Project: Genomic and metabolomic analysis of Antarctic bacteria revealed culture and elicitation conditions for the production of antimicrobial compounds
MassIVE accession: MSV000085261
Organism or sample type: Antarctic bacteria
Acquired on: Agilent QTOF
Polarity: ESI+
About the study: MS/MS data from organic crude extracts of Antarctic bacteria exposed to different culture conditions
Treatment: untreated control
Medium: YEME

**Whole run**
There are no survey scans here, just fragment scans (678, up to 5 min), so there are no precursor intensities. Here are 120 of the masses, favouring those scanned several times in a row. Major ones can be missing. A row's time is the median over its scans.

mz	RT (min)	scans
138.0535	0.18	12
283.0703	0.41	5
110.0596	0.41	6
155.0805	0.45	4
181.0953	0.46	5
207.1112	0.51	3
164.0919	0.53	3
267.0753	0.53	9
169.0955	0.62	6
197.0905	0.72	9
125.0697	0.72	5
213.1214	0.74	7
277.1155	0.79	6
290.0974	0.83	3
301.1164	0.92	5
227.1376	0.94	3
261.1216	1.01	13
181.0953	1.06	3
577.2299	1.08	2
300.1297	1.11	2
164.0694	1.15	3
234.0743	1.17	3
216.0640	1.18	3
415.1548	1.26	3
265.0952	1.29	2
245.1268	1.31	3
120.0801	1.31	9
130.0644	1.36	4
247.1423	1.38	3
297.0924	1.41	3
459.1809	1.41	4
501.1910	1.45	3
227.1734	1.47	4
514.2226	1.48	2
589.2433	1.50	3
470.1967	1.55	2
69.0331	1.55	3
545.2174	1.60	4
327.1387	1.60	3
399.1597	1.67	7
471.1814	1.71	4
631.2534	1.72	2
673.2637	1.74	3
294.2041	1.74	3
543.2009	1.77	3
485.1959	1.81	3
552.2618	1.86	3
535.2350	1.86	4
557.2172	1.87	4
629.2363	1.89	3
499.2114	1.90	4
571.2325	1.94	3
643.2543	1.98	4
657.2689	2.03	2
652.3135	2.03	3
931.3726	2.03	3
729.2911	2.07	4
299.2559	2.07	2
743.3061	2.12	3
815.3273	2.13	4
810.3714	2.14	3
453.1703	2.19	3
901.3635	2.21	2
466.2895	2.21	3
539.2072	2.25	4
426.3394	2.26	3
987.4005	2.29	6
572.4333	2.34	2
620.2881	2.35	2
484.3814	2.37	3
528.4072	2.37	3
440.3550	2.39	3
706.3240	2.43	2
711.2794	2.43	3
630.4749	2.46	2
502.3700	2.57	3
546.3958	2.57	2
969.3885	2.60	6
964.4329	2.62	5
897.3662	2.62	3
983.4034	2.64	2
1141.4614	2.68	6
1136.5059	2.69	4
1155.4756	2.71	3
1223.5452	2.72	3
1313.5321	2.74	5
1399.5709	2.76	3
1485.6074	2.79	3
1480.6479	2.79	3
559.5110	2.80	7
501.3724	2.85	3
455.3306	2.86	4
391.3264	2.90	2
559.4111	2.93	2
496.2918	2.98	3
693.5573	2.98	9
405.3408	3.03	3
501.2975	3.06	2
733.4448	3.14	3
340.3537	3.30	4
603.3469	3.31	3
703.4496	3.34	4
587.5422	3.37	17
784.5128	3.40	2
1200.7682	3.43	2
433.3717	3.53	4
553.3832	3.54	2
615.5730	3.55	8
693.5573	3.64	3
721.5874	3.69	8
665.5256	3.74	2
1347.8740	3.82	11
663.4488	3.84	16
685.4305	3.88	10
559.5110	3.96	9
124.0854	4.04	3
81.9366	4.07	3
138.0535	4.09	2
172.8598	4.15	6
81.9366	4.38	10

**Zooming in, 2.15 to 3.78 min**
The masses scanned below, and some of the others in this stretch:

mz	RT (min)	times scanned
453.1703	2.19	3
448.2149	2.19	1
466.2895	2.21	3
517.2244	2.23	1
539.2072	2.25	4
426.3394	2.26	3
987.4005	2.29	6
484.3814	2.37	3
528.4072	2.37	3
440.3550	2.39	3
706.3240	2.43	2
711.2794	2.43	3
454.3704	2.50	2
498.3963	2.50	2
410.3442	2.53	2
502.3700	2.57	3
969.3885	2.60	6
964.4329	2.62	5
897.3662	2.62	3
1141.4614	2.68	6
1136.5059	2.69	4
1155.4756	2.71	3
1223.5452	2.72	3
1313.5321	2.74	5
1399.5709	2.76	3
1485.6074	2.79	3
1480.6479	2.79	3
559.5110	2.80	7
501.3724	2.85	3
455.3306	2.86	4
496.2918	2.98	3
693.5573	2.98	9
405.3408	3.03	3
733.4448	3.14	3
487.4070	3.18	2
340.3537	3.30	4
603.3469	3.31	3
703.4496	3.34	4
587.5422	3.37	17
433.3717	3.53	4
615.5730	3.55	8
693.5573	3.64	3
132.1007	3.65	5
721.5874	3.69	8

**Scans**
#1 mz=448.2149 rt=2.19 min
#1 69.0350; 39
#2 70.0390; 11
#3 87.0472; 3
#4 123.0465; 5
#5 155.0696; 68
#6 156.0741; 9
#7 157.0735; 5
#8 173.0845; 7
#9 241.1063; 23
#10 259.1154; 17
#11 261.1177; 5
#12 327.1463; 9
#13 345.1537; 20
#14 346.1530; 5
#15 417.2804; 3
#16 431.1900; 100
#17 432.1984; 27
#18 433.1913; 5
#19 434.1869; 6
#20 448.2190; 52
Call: C20H34NO10+; most likely C20H30O10 as [M+NH4]+. No structure assigned. Likely class: Carboxylic acids and derivatives.
Peak assignments:
- 155.0696 = C8H11O3+
- 241.1063 = C12H17O5+
- 259.1154 = C12H19O6+
- 345.1537 = C16H25O8+
- 431.1900 = C20H31O10+ (NH3 lost)
- 448.2190 = precursor
Structure candidates for C20H30O10 [M+NH4]+, most likely first:
- CC1CC(=O)OC(C)CC(=O)OC(C)CC(=O)OC(C)CC(=O)OC(C)CC(=O)O1 51%
- other 49%

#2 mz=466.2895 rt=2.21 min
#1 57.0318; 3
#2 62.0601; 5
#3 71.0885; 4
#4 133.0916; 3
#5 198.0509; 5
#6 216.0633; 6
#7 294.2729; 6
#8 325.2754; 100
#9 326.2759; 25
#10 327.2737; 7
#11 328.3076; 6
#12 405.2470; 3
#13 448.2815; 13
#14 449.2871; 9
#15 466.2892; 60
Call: Lipid: LPE 17:1 (C22H44NO7P, [M+H]+).
Peak assignments:
- 62.0601 = C2H8NO+
- 198.0509 = C5H13NO5P+
- 325.2754 = C20H37O3+
- 448.2815 = C22H43NO6P+ (H2O lost)
- 466.2892 = precursor

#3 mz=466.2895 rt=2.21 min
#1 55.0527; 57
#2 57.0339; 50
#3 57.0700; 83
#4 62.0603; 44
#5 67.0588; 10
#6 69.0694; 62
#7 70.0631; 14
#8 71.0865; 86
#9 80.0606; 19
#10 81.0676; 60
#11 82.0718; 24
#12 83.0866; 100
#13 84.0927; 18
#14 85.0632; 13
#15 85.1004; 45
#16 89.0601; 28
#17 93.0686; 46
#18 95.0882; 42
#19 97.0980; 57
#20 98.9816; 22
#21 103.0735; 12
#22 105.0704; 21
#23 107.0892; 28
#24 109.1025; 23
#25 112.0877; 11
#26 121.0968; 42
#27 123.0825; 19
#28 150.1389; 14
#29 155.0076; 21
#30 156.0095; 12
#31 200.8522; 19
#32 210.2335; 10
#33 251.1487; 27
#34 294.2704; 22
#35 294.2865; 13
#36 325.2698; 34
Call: Level 3: LPE 17:1 | C22H44NO7P | [M+H]+.
Peak assignments:
- 55.0527 = C4H7+
- 57.0339 = C3H5O+
- 57.0700 = C4H9+
- 62.0603 = C2H8NO+
- 69.0694 = C5H9+
- 71.0865 = C5H11+
- 83.0866 = C6H11+
- 85.0632 = C5H9O+
- 85.1004 = C6H13+
- 89.0601 = C4H9O2+
- 93.0686 = C7H9+
- 103.0735 = C5H11O2+
- 105.0704 = C8H9+
- 325.2698 = C20H37O3+

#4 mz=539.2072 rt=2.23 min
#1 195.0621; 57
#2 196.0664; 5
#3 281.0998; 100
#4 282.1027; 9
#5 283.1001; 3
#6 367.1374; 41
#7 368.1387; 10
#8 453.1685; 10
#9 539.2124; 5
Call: The ion is C24H36NaO12+.
Peak assignments:
- 195.0621 = C8H12NaO4+
- 453.1685 = C20H30NaO10+ (C4H6O2 lost)
- 539.2124 = precursor

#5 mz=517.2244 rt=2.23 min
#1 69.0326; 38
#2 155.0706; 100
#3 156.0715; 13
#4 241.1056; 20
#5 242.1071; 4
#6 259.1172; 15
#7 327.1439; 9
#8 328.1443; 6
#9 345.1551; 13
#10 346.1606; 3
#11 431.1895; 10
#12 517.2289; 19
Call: C24H37O12+; most likely C24H36O12 as [M+H]+. No structure assigned.
Peak assignments:
- 69.0326 = C4H5O+
- 155.0706 = C8H11O3+
- 241.1056 = C12H17O5+
- 259.1172 = C12H19O6+
- 327.1439 = C16H23O7+
- 345.1551 = C16H25O8+
- 431.1895 = C20H31O10+ (C4H6O2 lost)
- 517.2289 = precursor
Structure candidates, most likely first:
- CC1CC(=O)OC(C)CC(=O)OC(C)CC(=O)OC(C)CC(=O)OC(C)CC(=O)OC(C)CC(=O)O1 as [M+H]+ 49%
- CC(O)CC(=O)OC(C)CC(=O)OC(C)CC(=O)OC(C)CC(=O)OC(C)CC(=O)OC(C)CC(=O)O as [M+H-H2O]+ 13%
- CCC1OC(=O)C(CC)OC(=O)C(CC)OC(=O)C(CC)OC(=O)C(CC)OC(=O)C(CC)OC1=O as [M+H]+ 3%
- other 35%

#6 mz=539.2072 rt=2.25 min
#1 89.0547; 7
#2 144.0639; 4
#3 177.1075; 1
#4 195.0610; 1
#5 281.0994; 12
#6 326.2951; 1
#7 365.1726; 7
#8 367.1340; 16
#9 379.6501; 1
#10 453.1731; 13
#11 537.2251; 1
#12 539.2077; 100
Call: Elutes with scan 5, and the two masses fit one molecule, C24H36O12, as [M+H]+ there and [M+Na]+ here. So this ion is probably C24H36NaO12+.
Peak assignments:
- 195.0610 = C8H12NaO4+
- 539.2077 = precursor

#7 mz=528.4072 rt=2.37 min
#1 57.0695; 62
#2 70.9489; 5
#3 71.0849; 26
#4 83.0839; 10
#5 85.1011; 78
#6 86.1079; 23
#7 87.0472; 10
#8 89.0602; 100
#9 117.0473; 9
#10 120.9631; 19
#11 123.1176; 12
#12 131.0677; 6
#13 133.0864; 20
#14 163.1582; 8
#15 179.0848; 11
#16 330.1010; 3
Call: C26H58NO9+; most likely C26H54O9 as [M+NH4]+. No structure assigned. Likely class: Organooxygen compounds.
Peak assignments:
- 57.0695 = C4H9+
- 71.0849 = C5H11+
- 83.0839 = C6H11+
- 85.1011 = C6H13+
- 89.0602 = C4H9O2+
- 123.1176 = C9H15+
- 133.0864 = C6H13O3+
- 179.0848 = C14H11+
Structure candidates for C26H54O9 [M+NH4]+, most likely first:
- CCCCCCCCCCOCCOCCOCCOCCOCCOCCOCCOCCO 51%
- other 49%

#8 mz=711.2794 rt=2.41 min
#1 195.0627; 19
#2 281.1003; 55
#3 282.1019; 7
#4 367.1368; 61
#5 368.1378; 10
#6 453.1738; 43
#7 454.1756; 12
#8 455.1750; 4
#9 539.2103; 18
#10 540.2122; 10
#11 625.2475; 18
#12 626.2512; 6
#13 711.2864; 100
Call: The ion is C32H48NaO16+.

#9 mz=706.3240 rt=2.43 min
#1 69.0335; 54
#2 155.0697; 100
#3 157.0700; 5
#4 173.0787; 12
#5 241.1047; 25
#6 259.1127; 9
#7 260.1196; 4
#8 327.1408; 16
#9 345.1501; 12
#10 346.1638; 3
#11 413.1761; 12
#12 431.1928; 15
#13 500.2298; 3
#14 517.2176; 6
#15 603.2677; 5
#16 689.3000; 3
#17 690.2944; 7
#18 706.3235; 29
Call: [M+NH4]+ of C32H48O16; best candidate, uncertain: CC1CC(=O)OC(C)CC(=O)OC(C)CC(=O)OC(C)CC(=O)OC(C)CC(=O)OC(C)CC(=O)OC(C)CC(=O)OC(C)CC(=O)O1.
Peak assignments:
- 69.0335 = C4H5O+
- 155.0697 = C8H11O3+
- 173.0787 = C8H13O4+
- 241.1047 = C12H17O5+
- 259.1127 = C19H15O+
- 327.1408 = C16H23O7+
- 413.1761 = C20H29O9+
- 431.1928 = C20H31O10+
- 603.2677 = C28H43O14+
- 690.2944 = C31H48NO16+ (CH4 lost)
- 706.3235 = precursor
Structure candidates for C32H48O16 [M+NH4]+, most likely first:
- CC1CC(=O)OC(C)CC(=O)OC(C)CC(=O)OC(C)CC(=O)OC(C)CC(=O)OC(C)CC(=O)OC(C)CC(=O)OC(C)CC(=O)O1 65%
- other 35%

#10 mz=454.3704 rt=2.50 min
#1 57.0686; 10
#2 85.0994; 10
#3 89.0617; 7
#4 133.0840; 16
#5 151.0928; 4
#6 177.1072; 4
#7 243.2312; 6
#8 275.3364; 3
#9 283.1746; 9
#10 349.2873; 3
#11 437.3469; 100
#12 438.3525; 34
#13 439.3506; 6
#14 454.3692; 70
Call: C23H52NO7+; most likely C23H48O7 as [M+NH4]+. No structure assigned. Likely class: Organooxygen compounds.
Peak assignments:
- 57.0686 = C4H9+
- 85.0994 = C6H13+
- 133.0840 = C6H13O3+
- 243.2312 = C15H31O2+
- 283.1746 = C12H27O7+
- 437.3469 = C23H49O7+ (NH3 lost)
- 454.3692 = precursor
Structure candidates for C23H48O7 [M+NH4]+, most likely first:
- CCCCCCCCCCCOCCOCCOCCOCCOCCOCCO 50%
- other 50%

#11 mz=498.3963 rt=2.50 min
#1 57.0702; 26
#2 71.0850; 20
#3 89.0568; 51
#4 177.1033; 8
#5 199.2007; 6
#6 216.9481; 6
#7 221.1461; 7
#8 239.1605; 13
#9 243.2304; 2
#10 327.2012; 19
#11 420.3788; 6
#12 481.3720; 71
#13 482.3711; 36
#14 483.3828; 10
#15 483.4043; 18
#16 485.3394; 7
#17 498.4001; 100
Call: The ion is C25H56NO8+. Likely class: Organooxygen compounds.
Peak assignments:
- 57.0702 = C4H9+
- 71.0850 = C5H11+
- 327.2012 = C14H31O8+
- 481.3720 = C25H53O8+ (NH3 lost)
- 482.3711 = C24H52NO8+ (CH4 lost)
- 498.4001 = precursor

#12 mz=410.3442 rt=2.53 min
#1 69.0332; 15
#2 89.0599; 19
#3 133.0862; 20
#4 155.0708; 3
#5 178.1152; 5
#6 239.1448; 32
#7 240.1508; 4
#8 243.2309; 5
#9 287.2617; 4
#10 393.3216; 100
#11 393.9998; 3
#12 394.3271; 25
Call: C21H48NO6+; most likely C21H44O6 as [M+NH4]+. No structure assigned. Likely class: Organooxygen compounds.
Peak assignments:
- 69.0332 = C4H5O+
- 393.3216 = C21H45O6+ (NH3 lost)
Structure candidates for C21H44O6 [M+NH4]+, most likely first:
- 2-[2-[2-[2-(2-undecoxyethoxy)ethoxy]ethoxy]ethoxy]ethanol, CCCCCCCCCCCOCCOCCOCCOCCOCCO 45%
- CC(C)CCCCCCCCOCCOCCOCCOCCOCCO 9%
- CCC(C)CCCCCCCOCCOCCOCCOCCOCCO 7%
- CCCCCCCC(C)CCOCCOCCOCCOCCOCCO 4%
- other 35%

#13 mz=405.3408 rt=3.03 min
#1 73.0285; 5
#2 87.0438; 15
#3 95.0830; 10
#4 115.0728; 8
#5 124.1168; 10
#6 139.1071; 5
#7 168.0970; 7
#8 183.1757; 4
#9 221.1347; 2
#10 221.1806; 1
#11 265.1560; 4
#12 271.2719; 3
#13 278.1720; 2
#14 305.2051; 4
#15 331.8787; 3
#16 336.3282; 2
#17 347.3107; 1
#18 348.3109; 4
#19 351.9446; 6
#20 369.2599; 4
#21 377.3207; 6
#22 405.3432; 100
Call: By mass alone: 87.0438 C4H7O2+, 73.0285 C3H5O2+. No formula scored well. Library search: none.

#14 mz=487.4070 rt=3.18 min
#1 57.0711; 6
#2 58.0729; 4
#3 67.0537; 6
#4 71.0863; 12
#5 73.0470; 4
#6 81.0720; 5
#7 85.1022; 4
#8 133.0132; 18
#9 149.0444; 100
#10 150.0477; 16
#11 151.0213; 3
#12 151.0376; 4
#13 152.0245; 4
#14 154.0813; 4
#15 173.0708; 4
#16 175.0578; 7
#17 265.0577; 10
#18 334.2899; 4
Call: By mass alone: 71.0863 C5H11+, 57.0711 C4H9+. No formula scored well. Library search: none.

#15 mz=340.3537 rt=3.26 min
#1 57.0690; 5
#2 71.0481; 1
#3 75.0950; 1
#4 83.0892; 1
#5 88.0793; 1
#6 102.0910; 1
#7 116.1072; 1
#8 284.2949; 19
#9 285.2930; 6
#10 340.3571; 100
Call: C22H46NO+; most likely C22H45NO as [M+H]+. No structure assigned.
Peak assignments:
- 57.0690 = C4H9+
- 102.0910 = C5H12NO+
- 284.2949 = C18H38NO+ (C4H8 lost)
- 340.3571 = precursor

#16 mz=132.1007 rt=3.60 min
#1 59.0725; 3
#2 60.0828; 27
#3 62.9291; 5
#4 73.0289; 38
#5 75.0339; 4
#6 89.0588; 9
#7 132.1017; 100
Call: The ion is C6H14NO2+.
Peak assignments:
- 73.0289 = C3H5O2+ (C3H9N lost)
- 89.0588 = C4H9O2+ (C2H5N lost)
- 132.1017 = precursor

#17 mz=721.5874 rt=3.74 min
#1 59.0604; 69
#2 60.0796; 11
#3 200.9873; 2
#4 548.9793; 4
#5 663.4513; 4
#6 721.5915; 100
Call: By mass alone: 60.0796 C3H10N+, 59.0604 C2H7N2+. No formula scored well. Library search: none.

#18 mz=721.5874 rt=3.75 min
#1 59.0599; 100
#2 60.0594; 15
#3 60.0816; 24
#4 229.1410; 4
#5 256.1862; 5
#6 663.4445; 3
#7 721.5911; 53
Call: By mass alone: 60.0816 C3H10N+, 59.0599 C2H7N2+. No formula scored well. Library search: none.

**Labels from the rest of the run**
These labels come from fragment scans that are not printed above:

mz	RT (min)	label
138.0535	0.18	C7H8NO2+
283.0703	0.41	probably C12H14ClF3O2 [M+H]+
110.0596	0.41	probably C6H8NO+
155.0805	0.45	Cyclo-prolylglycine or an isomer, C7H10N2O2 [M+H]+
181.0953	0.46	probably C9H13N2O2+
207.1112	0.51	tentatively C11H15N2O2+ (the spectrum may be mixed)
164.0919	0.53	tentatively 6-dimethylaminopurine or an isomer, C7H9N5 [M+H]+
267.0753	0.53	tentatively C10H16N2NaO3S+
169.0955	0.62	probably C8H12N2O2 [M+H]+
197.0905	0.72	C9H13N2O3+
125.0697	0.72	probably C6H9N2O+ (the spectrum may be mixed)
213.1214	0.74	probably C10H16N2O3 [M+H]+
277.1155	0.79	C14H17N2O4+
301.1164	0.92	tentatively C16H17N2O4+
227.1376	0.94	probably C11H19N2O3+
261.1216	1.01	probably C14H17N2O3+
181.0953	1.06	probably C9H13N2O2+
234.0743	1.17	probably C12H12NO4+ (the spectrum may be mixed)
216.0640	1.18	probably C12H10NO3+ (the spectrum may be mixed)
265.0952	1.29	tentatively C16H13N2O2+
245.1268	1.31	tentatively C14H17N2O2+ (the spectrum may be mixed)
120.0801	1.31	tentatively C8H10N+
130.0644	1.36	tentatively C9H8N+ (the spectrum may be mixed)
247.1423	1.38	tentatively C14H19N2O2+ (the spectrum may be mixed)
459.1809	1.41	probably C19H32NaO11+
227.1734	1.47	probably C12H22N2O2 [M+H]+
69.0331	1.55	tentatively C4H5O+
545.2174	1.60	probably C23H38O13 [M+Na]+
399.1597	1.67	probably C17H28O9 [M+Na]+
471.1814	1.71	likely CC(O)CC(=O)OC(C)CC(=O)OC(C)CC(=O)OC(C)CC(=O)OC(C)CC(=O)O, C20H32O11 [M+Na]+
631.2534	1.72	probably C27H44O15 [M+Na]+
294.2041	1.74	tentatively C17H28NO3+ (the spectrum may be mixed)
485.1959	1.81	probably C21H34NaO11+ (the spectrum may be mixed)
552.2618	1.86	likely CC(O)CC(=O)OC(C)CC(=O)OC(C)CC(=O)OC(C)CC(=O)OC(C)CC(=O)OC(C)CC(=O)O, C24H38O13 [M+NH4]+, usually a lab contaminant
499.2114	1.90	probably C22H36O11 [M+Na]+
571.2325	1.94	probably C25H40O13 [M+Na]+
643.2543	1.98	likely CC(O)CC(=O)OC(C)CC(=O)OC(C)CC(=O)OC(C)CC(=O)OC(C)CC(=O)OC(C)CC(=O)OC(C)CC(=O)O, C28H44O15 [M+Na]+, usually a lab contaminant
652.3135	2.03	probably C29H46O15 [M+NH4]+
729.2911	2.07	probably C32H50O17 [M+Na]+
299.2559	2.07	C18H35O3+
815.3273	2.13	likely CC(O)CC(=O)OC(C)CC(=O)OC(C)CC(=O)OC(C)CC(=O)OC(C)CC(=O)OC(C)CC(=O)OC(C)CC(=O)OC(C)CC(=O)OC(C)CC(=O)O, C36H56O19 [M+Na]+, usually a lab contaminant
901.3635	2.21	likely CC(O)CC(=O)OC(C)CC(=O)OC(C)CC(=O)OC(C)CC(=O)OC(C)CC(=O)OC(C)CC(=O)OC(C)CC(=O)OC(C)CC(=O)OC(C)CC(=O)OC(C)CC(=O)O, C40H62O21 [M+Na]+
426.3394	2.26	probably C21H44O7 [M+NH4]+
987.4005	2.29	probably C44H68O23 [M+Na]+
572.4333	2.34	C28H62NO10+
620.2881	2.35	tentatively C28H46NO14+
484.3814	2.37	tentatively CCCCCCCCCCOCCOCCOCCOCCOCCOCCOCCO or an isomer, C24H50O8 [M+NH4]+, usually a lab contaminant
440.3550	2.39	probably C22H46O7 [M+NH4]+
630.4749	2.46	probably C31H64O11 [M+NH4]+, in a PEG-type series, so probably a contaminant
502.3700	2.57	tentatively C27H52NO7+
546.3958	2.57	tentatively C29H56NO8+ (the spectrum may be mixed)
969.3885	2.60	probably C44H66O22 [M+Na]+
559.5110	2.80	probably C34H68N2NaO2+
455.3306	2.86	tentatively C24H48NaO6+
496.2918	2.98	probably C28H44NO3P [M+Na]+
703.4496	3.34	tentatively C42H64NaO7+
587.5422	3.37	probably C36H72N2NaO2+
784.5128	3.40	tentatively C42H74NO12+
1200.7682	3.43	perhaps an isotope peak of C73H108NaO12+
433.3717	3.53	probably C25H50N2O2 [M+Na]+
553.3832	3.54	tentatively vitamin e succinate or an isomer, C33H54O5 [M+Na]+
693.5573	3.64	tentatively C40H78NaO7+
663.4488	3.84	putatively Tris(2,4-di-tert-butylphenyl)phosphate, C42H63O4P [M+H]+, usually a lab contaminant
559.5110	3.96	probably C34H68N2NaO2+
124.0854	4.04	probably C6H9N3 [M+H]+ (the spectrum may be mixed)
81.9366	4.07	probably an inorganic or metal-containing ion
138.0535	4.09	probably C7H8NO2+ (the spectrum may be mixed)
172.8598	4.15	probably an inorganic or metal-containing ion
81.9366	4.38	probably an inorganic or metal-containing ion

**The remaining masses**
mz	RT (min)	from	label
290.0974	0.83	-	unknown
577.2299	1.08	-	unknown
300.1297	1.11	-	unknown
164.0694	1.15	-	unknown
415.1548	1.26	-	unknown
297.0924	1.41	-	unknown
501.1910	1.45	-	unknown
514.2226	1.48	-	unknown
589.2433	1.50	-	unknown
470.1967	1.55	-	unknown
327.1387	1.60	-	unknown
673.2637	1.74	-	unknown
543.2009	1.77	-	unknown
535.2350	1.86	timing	probably [M+H]+ of the molecule that gives 552.2618 (C24H38O13), usually a lab contaminant
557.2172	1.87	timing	probably [M+Na]+ of the molecule that gives 552.2618 (C24H38O13), usually a lab contaminant
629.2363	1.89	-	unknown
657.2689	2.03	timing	probably [M+Na]+ of the molecule that gives 652.3135 (C29H46O15)
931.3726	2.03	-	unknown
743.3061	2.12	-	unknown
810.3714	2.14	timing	probably [M+NH4]+ of the molecule that gives 815.3273 (C36H56O19), usually a lab contaminant
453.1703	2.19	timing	probably [M+Na]+ of the molecule that gives 448.2149 (C20H30O10)
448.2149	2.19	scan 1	probably C20H30O10 [M+NH4]+
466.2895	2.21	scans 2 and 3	LPE 17:1, C22H44NO7P [M+H]+
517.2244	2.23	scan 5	probably C24H36O12 [M+H]+
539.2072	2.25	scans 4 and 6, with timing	probably [M+Na]+ of the molecule that gives 517.2244 (C24H36O12)
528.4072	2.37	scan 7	probably C26H54O9 [M+NH4]+
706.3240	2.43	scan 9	tentatively CC1CC(=O)OC(C)CC(=O)OC(C)CC(=O)OC(C)CC(=O)OC(C)CC(=O)OC(C)CC(=O)OC(C)CC(=O)OC(C)CC(=O)O1, C32H48O16 [M+NH4]+, usually a lab contaminant
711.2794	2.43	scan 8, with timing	probably [M+Na]+ of the molecule that gives 706.3240 (C32H48O16), usually a lab contaminant
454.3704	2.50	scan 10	probably C23H48O7 [M+NH4]+, in a PEG-type series, so probably a contaminant
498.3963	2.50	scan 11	C25H56NO8+, in a PEG-type series, so probably a contaminant
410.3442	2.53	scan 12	probably C21H44O6 [M+NH4]+, in a PEG-type series, so probably a contaminant
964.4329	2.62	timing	probably [M+NH4]+ of the molecule that gives 969.3885 (C44H66O22)
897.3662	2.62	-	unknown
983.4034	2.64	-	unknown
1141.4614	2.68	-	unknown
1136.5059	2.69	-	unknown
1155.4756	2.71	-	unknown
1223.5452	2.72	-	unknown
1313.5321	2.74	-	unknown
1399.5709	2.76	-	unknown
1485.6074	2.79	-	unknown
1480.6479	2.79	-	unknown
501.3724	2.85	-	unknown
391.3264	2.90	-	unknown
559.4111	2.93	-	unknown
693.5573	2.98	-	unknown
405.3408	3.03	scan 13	unknown
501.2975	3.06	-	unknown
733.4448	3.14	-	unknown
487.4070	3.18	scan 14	unknown
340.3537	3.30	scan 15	probably C22H45NO [M+H]+
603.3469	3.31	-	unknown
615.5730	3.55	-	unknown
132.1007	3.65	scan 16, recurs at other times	C6H14NO2+ (perhaps background, or a peak's tail)
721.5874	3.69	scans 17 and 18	unknown
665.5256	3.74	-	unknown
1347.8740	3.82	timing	probably [2M+Na]+ of the molecule that gives 663.4488 (putatively Tris(2,4-di-tert-butylphenyl)phosphate), usually a lab contaminant
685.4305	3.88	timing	probably [M+Na]+ of the molecule that gives 663.4488 (putatively Tris(2,4-di-tert-butylphenyl)phosphate), usually a lab contaminant

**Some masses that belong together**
- At 1.86 min, 3 masses probably come from one molecule, likely CC(O)CC(=O)OC(C)CC(=O)OC(C)CC(=O)OC(C)CC(=O)OC(C)CC(=O)OC(C)CC(=O)O (C24H38O13), usually a lab contaminant: 552.2618 [M+NH4]+, 535.2350 [M+H]+ and 557.2172 [M+Na]+.
- At 2.03 min, 2 masses probably come from one molecule, C29H46O15: 652.3135 [M+NH4]+ and 657.2689 [M+Na]+.
- At 2.13 min, 2 masses probably come from one molecule, likely CC(O)CC(=O)OC(C)CC(=O)OC(C)CC(=O)OC(C)CC(=O)OC(C)CC(=O)OC(C)CC(=O)OC(C)CC(=O)OC(C)CC(=O)OC(C)CC(=O)O (C36H56O19), usually a lab contaminant: 815.3273 [M+Na]+ and 810.3714 [M+NH4]+.
- At 2.19 min, 2 masses probably come from one molecule, C20H30O10: 448.2149 [M+NH4]+ and 453.1703 [M+Na]+.
- At 2.23 min, 2 masses probably come from one molecule, C24H36O12: 517.2244 [M+H]+ and 539.2072 [M+Na]+.
- At 2.43 min, 2 masses probably come from one molecule, tentatively CC1CC(=O)OC(C)CC(=O)OC(C)CC(=O)OC(C)CC(=O)OC(C)CC(=O)OC(C)CC(=O)OC(C)CC(=O)OC(C)CC(=O)O1 (C32H48O16), usually a lab contaminant: 706.3240 [M+NH4]+ and 711.2794 [M+Na]+.
- At 2.60 min, 2 masses probably come from one molecule, C44H66O22: 969.3885 [M+Na]+ and 964.4329 [M+NH4]+.
- At 3.84 min, 3 masses probably come from one molecule, putatively Tris(2,4-di-tert-butylphenyl)phosphate (C42H63O4P), usually a lab contaminant: 663.4488 [M+H]+, 685.4305 [M+Na]+ and 1347.8740 [2M+Na]+.